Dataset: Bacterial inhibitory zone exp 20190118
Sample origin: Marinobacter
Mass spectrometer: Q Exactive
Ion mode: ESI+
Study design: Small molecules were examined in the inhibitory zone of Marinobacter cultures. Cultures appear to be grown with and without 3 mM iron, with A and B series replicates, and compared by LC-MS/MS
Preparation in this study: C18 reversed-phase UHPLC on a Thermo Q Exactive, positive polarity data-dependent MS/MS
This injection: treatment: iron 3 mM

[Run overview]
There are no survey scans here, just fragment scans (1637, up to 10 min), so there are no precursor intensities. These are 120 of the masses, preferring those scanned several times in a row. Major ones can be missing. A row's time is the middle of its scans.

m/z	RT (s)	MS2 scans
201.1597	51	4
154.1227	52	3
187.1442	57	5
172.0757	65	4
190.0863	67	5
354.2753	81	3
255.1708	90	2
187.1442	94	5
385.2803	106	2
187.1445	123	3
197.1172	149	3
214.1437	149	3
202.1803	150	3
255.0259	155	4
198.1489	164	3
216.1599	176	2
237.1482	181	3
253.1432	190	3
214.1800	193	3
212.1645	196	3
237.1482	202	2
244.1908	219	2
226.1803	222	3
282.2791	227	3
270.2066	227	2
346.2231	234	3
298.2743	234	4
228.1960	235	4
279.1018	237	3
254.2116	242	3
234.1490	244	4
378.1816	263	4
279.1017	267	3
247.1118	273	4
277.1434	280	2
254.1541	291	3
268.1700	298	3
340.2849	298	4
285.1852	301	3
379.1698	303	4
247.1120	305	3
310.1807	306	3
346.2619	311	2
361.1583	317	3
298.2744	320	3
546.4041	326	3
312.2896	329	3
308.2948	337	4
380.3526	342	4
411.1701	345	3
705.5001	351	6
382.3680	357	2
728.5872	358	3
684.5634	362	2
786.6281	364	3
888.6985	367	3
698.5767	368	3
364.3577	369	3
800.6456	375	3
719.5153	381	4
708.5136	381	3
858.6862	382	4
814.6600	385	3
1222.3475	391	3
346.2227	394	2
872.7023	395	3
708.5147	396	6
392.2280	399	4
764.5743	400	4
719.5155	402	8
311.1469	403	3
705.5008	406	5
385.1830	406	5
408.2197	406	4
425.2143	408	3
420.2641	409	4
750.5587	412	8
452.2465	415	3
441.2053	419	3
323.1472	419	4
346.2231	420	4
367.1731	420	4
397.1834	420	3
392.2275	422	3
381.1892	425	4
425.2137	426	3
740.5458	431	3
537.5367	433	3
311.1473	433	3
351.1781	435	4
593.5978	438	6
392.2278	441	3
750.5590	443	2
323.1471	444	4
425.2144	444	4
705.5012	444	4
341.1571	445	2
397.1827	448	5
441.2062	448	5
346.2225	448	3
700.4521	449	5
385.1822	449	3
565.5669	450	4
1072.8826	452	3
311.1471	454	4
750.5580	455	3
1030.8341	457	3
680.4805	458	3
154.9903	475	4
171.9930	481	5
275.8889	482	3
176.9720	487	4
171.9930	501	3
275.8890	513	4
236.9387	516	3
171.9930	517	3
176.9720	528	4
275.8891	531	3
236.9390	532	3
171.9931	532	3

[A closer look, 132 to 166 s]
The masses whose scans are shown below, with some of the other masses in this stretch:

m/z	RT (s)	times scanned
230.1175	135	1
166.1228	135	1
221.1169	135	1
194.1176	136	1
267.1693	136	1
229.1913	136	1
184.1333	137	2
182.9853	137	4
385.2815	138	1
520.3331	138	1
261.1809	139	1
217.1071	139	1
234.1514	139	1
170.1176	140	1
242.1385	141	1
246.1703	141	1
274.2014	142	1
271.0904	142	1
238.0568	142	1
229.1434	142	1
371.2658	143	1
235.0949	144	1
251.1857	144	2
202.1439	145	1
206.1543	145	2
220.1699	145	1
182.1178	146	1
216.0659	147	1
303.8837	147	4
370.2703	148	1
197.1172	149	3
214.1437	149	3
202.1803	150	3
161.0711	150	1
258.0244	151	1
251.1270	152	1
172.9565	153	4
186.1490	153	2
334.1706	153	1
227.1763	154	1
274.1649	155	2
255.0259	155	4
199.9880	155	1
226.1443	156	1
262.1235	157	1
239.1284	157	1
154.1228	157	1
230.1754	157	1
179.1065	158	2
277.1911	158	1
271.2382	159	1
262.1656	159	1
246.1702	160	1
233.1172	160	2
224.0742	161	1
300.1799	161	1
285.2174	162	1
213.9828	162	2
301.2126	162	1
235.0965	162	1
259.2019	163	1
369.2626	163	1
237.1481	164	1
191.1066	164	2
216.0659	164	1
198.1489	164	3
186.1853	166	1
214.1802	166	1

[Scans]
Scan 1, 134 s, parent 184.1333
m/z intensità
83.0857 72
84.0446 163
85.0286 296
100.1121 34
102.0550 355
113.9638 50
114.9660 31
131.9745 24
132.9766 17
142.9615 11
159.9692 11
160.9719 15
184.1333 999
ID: Fragments: 102.0550 C4H8NO2+, 100.1121 C6H14N+, 85.0286 C4H5O2+, 84.0446 C4H6NO+, 83.0857 C6H11+. Ion C10H18NO2+, likely [M+H]+ of C10H17NO2; structure open. Estimated probability 0.95.
Chance of each structure for C10H17NO2 [M+H]+:
N-cyclohexyl-3-oxobutanamide, CC(=O)CC(=O)NC1CCCCC1 (8%)
4-(cyclohexylamino)but-2-enoic acid, O=C(O)C=CCNC1CCCCC1 (6%)
none of these (86%)

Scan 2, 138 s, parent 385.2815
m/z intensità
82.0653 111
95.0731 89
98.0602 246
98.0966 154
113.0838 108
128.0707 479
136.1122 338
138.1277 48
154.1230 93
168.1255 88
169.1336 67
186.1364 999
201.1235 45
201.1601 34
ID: Fragments with one fitting formula: 154.1230 C9H16NO+, 136.1122 C9H14N+, 98.0966 C6H12N+, 98.0602 C5H8NO+, 82.0653 C5H8N+. Ranked ion formulas (unconfirmed): C19H37N4O4+ 0.18. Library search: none.

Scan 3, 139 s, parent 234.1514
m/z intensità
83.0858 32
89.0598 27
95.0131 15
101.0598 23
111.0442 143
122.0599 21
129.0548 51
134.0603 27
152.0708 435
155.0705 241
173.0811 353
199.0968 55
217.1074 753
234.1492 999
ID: No formula scored well. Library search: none.

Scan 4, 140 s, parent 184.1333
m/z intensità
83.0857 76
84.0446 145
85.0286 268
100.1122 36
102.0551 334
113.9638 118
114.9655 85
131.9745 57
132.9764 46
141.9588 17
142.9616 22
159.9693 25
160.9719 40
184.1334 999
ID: Fragment formulas: 102.0551 C4H8NO2+, 85.0286 C4H5O2+, 84.0446 C4H6NO+. Ion C10H18NO2+, likely [M+H]+ of C10H17NO2; structure open. Estimated probability 0.85.

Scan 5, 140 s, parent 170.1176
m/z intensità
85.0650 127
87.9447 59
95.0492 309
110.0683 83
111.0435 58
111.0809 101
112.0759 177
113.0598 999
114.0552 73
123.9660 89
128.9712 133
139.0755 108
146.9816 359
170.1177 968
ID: Mass differences fit CH5N to 139.0755. Fragments: 113.0598 C6H9O2+, 95.0492 C6H7O+. Ion C9H16NO2+, likely [M+H]+ of C9H15NO2; structure open. Estimated probability 0.75.

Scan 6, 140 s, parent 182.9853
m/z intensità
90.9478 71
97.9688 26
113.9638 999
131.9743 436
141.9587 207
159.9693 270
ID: Reads as inorganic or metal-containing ion. Estimated probability 0.80.

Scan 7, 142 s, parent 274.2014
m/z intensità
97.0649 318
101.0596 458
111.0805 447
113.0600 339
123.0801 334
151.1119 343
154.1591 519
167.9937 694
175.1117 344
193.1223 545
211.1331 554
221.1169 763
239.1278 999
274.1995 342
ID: Assigned ions: 211.1331 C12H19O3+, 193.1223 C12H17O2+. Best ion formula, uncertain: C14H28NO4+. Estimated probability 0.82.

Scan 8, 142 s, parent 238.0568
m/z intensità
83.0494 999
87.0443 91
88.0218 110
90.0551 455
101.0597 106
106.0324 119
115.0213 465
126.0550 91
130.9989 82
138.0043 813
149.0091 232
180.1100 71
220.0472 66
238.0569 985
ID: Peaks explained: 149.0091 C5H9OS2+, 138.0043 C3H8NOS2+, 115.0213 C5H7OS+, 106.0324 C3H8NOS+, 90.0551 C3H8NO2+, 83.0494 C5H7O+. Best ion formula, uncertain: C8H16NO3S2+. Estimated probability 0.56.

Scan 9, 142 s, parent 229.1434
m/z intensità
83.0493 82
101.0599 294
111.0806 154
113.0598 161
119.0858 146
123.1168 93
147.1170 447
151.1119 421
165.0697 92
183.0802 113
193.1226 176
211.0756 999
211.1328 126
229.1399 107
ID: Mass differences fit H2O to 211.1328, 2 H2O to 193.1226. Assigned product ions: 151.1119 C10H15O+, 147.1170 C11H15+, 101.0599 C5H9O2+. Ion C12H21O4+, likely [M+H]+ of C12H20O4; structure open. Estimated probability 0.91.

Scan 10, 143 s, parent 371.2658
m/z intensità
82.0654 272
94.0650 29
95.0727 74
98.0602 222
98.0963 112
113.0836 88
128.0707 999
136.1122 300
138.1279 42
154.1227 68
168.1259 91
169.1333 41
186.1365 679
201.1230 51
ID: Possibly a dimer of the ion at 186.1365. Fragments with one fitting formula: 136.1122 C9H14N+, 98.0963 C6H12N+, 98.0602 C5H8NO+, 82.0654 C5H8N+. Ranked ion formulas (unconfirmed): C18H35N4O4+ 0.27. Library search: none.

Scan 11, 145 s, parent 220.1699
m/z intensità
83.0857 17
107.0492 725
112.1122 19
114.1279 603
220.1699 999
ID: Assigned ions: 114.1279 C7H16N+, 107.0492 C7H7O+. [M+H]+ of C14H21NO; best candidate, uncertain: 2-[[cyclohexyl(methyl)amino]methyl]phenol, CN(Cc1ccccc1O)C1CCCCC1. Estimated probability 0.60. Likely class: Benzene and substituted derivatives.
Chance of each structure for C14H21NO [M+H]+:
2-[[cyclohexyl(methyl)amino]methyl]phenol, CN(Cc1ccccc1O)C1CCCCC1 (60%)
none of these (40%)

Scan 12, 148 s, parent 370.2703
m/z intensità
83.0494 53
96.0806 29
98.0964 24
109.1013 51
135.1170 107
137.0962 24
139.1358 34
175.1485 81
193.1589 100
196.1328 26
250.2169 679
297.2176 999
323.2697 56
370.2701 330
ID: Peaks explained: 297.2176 C16H29N2O3+, 250.2169 C16H28NO+. Ion C19H36N3O4+, likely [M+H]+ of C19H35N3O4; structure open. Estimated probability 0.75.

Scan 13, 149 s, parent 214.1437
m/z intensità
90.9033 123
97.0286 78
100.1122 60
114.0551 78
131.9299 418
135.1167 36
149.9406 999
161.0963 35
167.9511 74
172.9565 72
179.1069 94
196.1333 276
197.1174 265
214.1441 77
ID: Mass differences fit NH3 to 197.1174, H2O to 196.1333. Fragment formulas: 197.1174 C11H17O3+, 196.1333 C11H18NO2+, 179.1069 C11H15O2+. Ion C11H20NO3+, likely [M+H]+ of C11H19NO3; structure open. Some main peaks are unassigned, so the spectrum may be mixed.

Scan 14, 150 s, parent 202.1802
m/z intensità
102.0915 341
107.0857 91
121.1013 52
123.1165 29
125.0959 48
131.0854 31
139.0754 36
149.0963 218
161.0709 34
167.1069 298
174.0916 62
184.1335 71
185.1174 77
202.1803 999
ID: Fragments: 125.0959 C8H13O+, 121.1013 C9H13+, 107.0857 C8H11+, 102.0915 C5H12NO+. [M+H]+ of C11H23NO2; best candidate, uncertain: 4-Hydroxy-1-(2-hydroxyethyl)-2,2,6,6-tetramethylpiperidine, CC1(C)CC(O)CC(C)(C)N1CCO.

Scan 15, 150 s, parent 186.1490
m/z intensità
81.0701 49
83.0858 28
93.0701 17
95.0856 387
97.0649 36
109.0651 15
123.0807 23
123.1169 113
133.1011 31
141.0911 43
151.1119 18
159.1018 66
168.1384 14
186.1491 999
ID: Fragment formulas: 141.0911 C8H13O2+, 133.1011 C10H13+, 123.1169 C9H15+, 97.0649 C6H9O+, 95.0856 C7H11+, 81.0701 C6H9+. Ion formula C10H20NO2+; adduct and structure open. Estimated probability 1.00.
Chance of each structure:
Atagabalin, CC1CC(CN)(CC(=O)O)CC1C as [M+H]+ (15%)
Geranic acid, CC(C)=CCCC(C)=CC(=O)O as [M+NH4]+ (4%)
none of these (81%)

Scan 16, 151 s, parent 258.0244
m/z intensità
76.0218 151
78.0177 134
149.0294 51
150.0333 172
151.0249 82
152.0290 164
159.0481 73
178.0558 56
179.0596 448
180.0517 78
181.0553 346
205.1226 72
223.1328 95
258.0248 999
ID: No formula scored well. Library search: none.

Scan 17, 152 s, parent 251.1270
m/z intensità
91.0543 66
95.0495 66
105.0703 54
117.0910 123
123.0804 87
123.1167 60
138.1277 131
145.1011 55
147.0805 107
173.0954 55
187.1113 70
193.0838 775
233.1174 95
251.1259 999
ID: Mass differences fit H2O to 233.1174. Fragments with one fitting formula: 145.1011 C11H13+, 123.1167 C9H15+, 105.0703 C8H9+, 95.0495 C6H7O+, 91.0543 C7H7+. No formula scored well. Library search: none.

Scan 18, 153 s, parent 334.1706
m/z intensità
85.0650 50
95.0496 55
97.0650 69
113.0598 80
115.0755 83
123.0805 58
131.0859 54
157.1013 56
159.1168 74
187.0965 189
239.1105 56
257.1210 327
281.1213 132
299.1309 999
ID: Fragments with one fitting formula: 131.0859 C10H11+, 115.0755 C6H11O2+, 97.0650 C6H9O+, 95.0496 C6H7O+. No formula scored well. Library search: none.

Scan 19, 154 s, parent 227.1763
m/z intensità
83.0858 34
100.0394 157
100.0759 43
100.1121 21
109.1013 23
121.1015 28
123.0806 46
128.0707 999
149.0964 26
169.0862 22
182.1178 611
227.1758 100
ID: Mass differences fit C2H7N to 182.1178. Fragments: 182.1178 C10H16NO2+, 128.0707 C6H10NO2+, 100.0394 C4H6NO2+. Ion C12H23N2O2+, likely [M+H]+ of C12H22N2O2; structure open. Estimated probability 0.83.

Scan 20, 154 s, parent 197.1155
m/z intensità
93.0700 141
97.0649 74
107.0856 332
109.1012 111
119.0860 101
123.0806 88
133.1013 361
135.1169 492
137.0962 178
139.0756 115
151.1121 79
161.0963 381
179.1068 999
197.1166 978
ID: Elutes with scan 13, and together they fit one molecule, C11H19NO3, as [M+H]+ there and [M+H-NH3]+ here. Without that clue: Fragments with one fitting formula: 135.1169 C10H15+, 133.1013 C10H13+, 109.1012 C8H13+, 107.0856 C8H11+, 93.0700 C7H9+. No formula scored well. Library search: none.

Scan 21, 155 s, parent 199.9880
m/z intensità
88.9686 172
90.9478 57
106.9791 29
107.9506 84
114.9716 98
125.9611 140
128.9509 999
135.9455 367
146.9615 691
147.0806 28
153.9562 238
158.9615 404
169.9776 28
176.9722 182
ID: Reads as inorganic or metal-containing ion. Estimated probability 0.80.

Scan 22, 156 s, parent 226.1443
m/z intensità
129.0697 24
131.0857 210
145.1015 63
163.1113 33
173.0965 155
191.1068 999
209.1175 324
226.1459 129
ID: Fragment formulas: 209.1175 C12H17O3+, 191.1068 C12H15O2+, 173.0965 C12H13O+, 131.0857 C10H11+. Ion formula C12H20NO3+; adduct and structure open. Estimated probability 1.00.

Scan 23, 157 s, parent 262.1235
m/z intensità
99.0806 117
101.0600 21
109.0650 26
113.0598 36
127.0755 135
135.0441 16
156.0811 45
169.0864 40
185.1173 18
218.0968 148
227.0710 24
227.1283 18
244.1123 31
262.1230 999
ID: Mass differences fit H2O to 244.1123. Best ion formula, uncertain: C18H16NO+. A better scan would help confirm this.

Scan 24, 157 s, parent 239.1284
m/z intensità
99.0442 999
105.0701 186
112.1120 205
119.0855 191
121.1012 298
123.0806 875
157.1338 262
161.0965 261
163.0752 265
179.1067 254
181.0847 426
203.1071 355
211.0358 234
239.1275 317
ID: Assigned product ions: 203.1071 C13H15O2+, 99.0442 C5H7O2+. Ion formula C13H19O4+; adduct and structure open. Estimated probability 1.00.

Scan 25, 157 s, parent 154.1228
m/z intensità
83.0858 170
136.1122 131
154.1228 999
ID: Mass differences fit H2O to 136.1122. Assigned product ions: 136.1122 C9H14N+, 83.0858 C6H11+. Ion C9H16NO+, likely [M+H]+ of C9H15NO; structure open. Estimated probability 0.92.

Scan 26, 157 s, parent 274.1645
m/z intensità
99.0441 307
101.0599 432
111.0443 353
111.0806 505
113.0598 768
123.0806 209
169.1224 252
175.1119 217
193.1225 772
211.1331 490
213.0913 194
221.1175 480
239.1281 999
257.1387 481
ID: Fragments: 239.1281 C13H19O4+, 193.1225 C12H17O2+. Ion C13H24NO5+, likely [M+NH4]+ of C13H20O5; structure open. Estimated probability 0.96.
Chance of each structure for C13H20O5 [M+NH4]+:
CC1CC(C)(C2OC(=O)C(C)C(O)C2C)OC1=O (26%)
CC(=O)C1(C)CC2(O)CC(C)(C(C)=O)OC2(C)O1 (8%)
none of these (66%)

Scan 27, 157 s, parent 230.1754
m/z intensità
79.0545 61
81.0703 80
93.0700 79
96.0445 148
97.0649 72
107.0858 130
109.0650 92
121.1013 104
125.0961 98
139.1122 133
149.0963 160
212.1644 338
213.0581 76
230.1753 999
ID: Peaks explained: 212.1644 C12H22NO2+, 149.0963 C10H13O+, 139.1122 C9H15O+, 96.0445 C5H6NO+. Ion formula C12H24NO3+; adduct and structure open. Estimated probability 0.99.

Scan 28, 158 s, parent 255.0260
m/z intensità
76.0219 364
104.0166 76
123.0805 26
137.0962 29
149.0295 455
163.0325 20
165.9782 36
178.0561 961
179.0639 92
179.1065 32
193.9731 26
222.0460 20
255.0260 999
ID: Peaks explained: 179.0639 C9H11N2S+, 76.0219 C2H6NS+. Best ion formula, uncertain: C10H11N2O2S2+. Estimated probability 0.76.

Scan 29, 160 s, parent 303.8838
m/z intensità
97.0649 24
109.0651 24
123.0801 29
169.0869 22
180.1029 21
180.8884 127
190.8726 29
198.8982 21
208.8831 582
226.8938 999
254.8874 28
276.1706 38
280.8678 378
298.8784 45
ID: Reads as inorganic or metal-containing ion. Estimated probability 0.80.

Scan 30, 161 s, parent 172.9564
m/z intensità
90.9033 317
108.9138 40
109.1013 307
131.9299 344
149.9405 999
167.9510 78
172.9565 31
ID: Reads as inorganic or metal-containing ion. Estimated probability 0.80.

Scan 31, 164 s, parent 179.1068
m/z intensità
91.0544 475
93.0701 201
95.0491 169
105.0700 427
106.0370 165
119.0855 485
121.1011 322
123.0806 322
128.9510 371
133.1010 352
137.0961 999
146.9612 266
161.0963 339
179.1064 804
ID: Fragment formulas: 137.0961 C9H13O+, 119.0855 C9H11+, 91.0544 C7H7+. Ion formula C11H15O2+; adduct and structure open. Estimated probability 1.00.

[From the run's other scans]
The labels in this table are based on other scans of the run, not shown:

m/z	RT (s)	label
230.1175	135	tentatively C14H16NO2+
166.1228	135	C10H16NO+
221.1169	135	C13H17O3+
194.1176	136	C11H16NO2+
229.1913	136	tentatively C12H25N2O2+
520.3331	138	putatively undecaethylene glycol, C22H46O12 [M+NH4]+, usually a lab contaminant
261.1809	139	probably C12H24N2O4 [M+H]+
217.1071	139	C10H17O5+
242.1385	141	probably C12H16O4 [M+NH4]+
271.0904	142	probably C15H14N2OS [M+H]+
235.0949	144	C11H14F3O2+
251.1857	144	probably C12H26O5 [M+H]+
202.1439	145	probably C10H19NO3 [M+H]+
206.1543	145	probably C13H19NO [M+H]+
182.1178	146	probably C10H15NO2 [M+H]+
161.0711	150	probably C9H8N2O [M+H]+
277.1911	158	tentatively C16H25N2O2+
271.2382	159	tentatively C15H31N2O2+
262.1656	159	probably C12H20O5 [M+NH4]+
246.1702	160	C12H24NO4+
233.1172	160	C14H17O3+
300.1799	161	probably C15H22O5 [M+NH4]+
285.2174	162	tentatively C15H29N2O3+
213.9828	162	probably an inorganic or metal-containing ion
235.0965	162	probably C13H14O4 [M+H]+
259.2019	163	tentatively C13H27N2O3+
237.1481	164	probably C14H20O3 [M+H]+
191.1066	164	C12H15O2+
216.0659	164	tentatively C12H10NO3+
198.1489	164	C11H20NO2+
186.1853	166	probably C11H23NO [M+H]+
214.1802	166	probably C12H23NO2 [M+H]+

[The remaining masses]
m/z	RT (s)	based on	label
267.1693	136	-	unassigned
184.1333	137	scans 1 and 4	probably C10H17NO2 [M+H]+
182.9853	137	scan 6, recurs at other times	probably an inorganic or metal-containing ion (perhaps background, or a peak's tail)
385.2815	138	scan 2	unassigned
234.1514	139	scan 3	unassigned
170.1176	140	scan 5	probably C9H15NO2 [M+H]+
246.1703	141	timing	probably [M+NH4]+ of the molecule that gives 229.1434 (C12H20O4)
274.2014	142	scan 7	tentatively C14H28NO4+
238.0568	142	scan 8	tentatively C8H16NO3S2+
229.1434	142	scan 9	probably C12H20O4 [M+H]+
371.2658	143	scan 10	unassigned
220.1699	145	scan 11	tentatively 2-[[cyclohexyl(methyl)amino]methyl]phenol, C14H21NO [M+H]+
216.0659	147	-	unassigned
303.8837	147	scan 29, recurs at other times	probably an inorganic or metal-containing ion (perhaps background, or a peak's tail)
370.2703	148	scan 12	probably C19H35N3O4 [M+H]+
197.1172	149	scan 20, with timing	probably [M+H-NH3]+ of the molecule that gives 214.1437 (C11H19NO3)
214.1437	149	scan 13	probably C11H19NO3 [M+H]+ (the spectrum may be mixed)
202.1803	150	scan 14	tentatively 4-Hydroxy-1-(2-hydroxyethyl)-2,2,6,6-tetramethylpiperidine, C11H23NO2 [M+H]+, usually a lab contaminant
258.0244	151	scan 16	unassigned
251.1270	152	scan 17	unassigned
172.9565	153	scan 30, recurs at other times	probably an inorganic or metal-containing ion (perhaps background, or a peak's tail)
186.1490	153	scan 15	C10H20NO2+
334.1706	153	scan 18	unassigned
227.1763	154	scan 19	probably C12H22N2O2 [M+H]+
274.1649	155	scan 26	probably C13H20O5 [M+NH4]+
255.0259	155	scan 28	tentatively C10H11N2O2S2+
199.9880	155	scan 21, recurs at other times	probably an inorganic or metal-containing ion (perhaps background, or a peak's tail)
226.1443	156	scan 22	C12H20NO3+
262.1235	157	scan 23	tentatively C18H16NO+
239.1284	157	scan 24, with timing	probably [M+H-H2O]+ of the molecule that gives 274.1649 (C13H20O5)
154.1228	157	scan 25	probably C9H15NO [M+H]+
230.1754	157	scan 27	C12H24NO3+
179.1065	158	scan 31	C11H15O2+
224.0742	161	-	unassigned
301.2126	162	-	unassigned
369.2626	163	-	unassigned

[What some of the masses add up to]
- At 142 s, 2 masses probably come from one molecule, C12H20O4: 229.1434 [M+H]+ and 246.1703 [M+NH4]+.
- At 149 s, 2 masses probably come from one molecule, C11H19NO3: 214.1437 [M+H]+ and 197.1172 [M+H-NH3]+.
- At 155 s, 2 masses probably come from one molecule, C13H20O5: 274.1649 [M+NH4]+ and 239.1284 [M+H-H2O]+.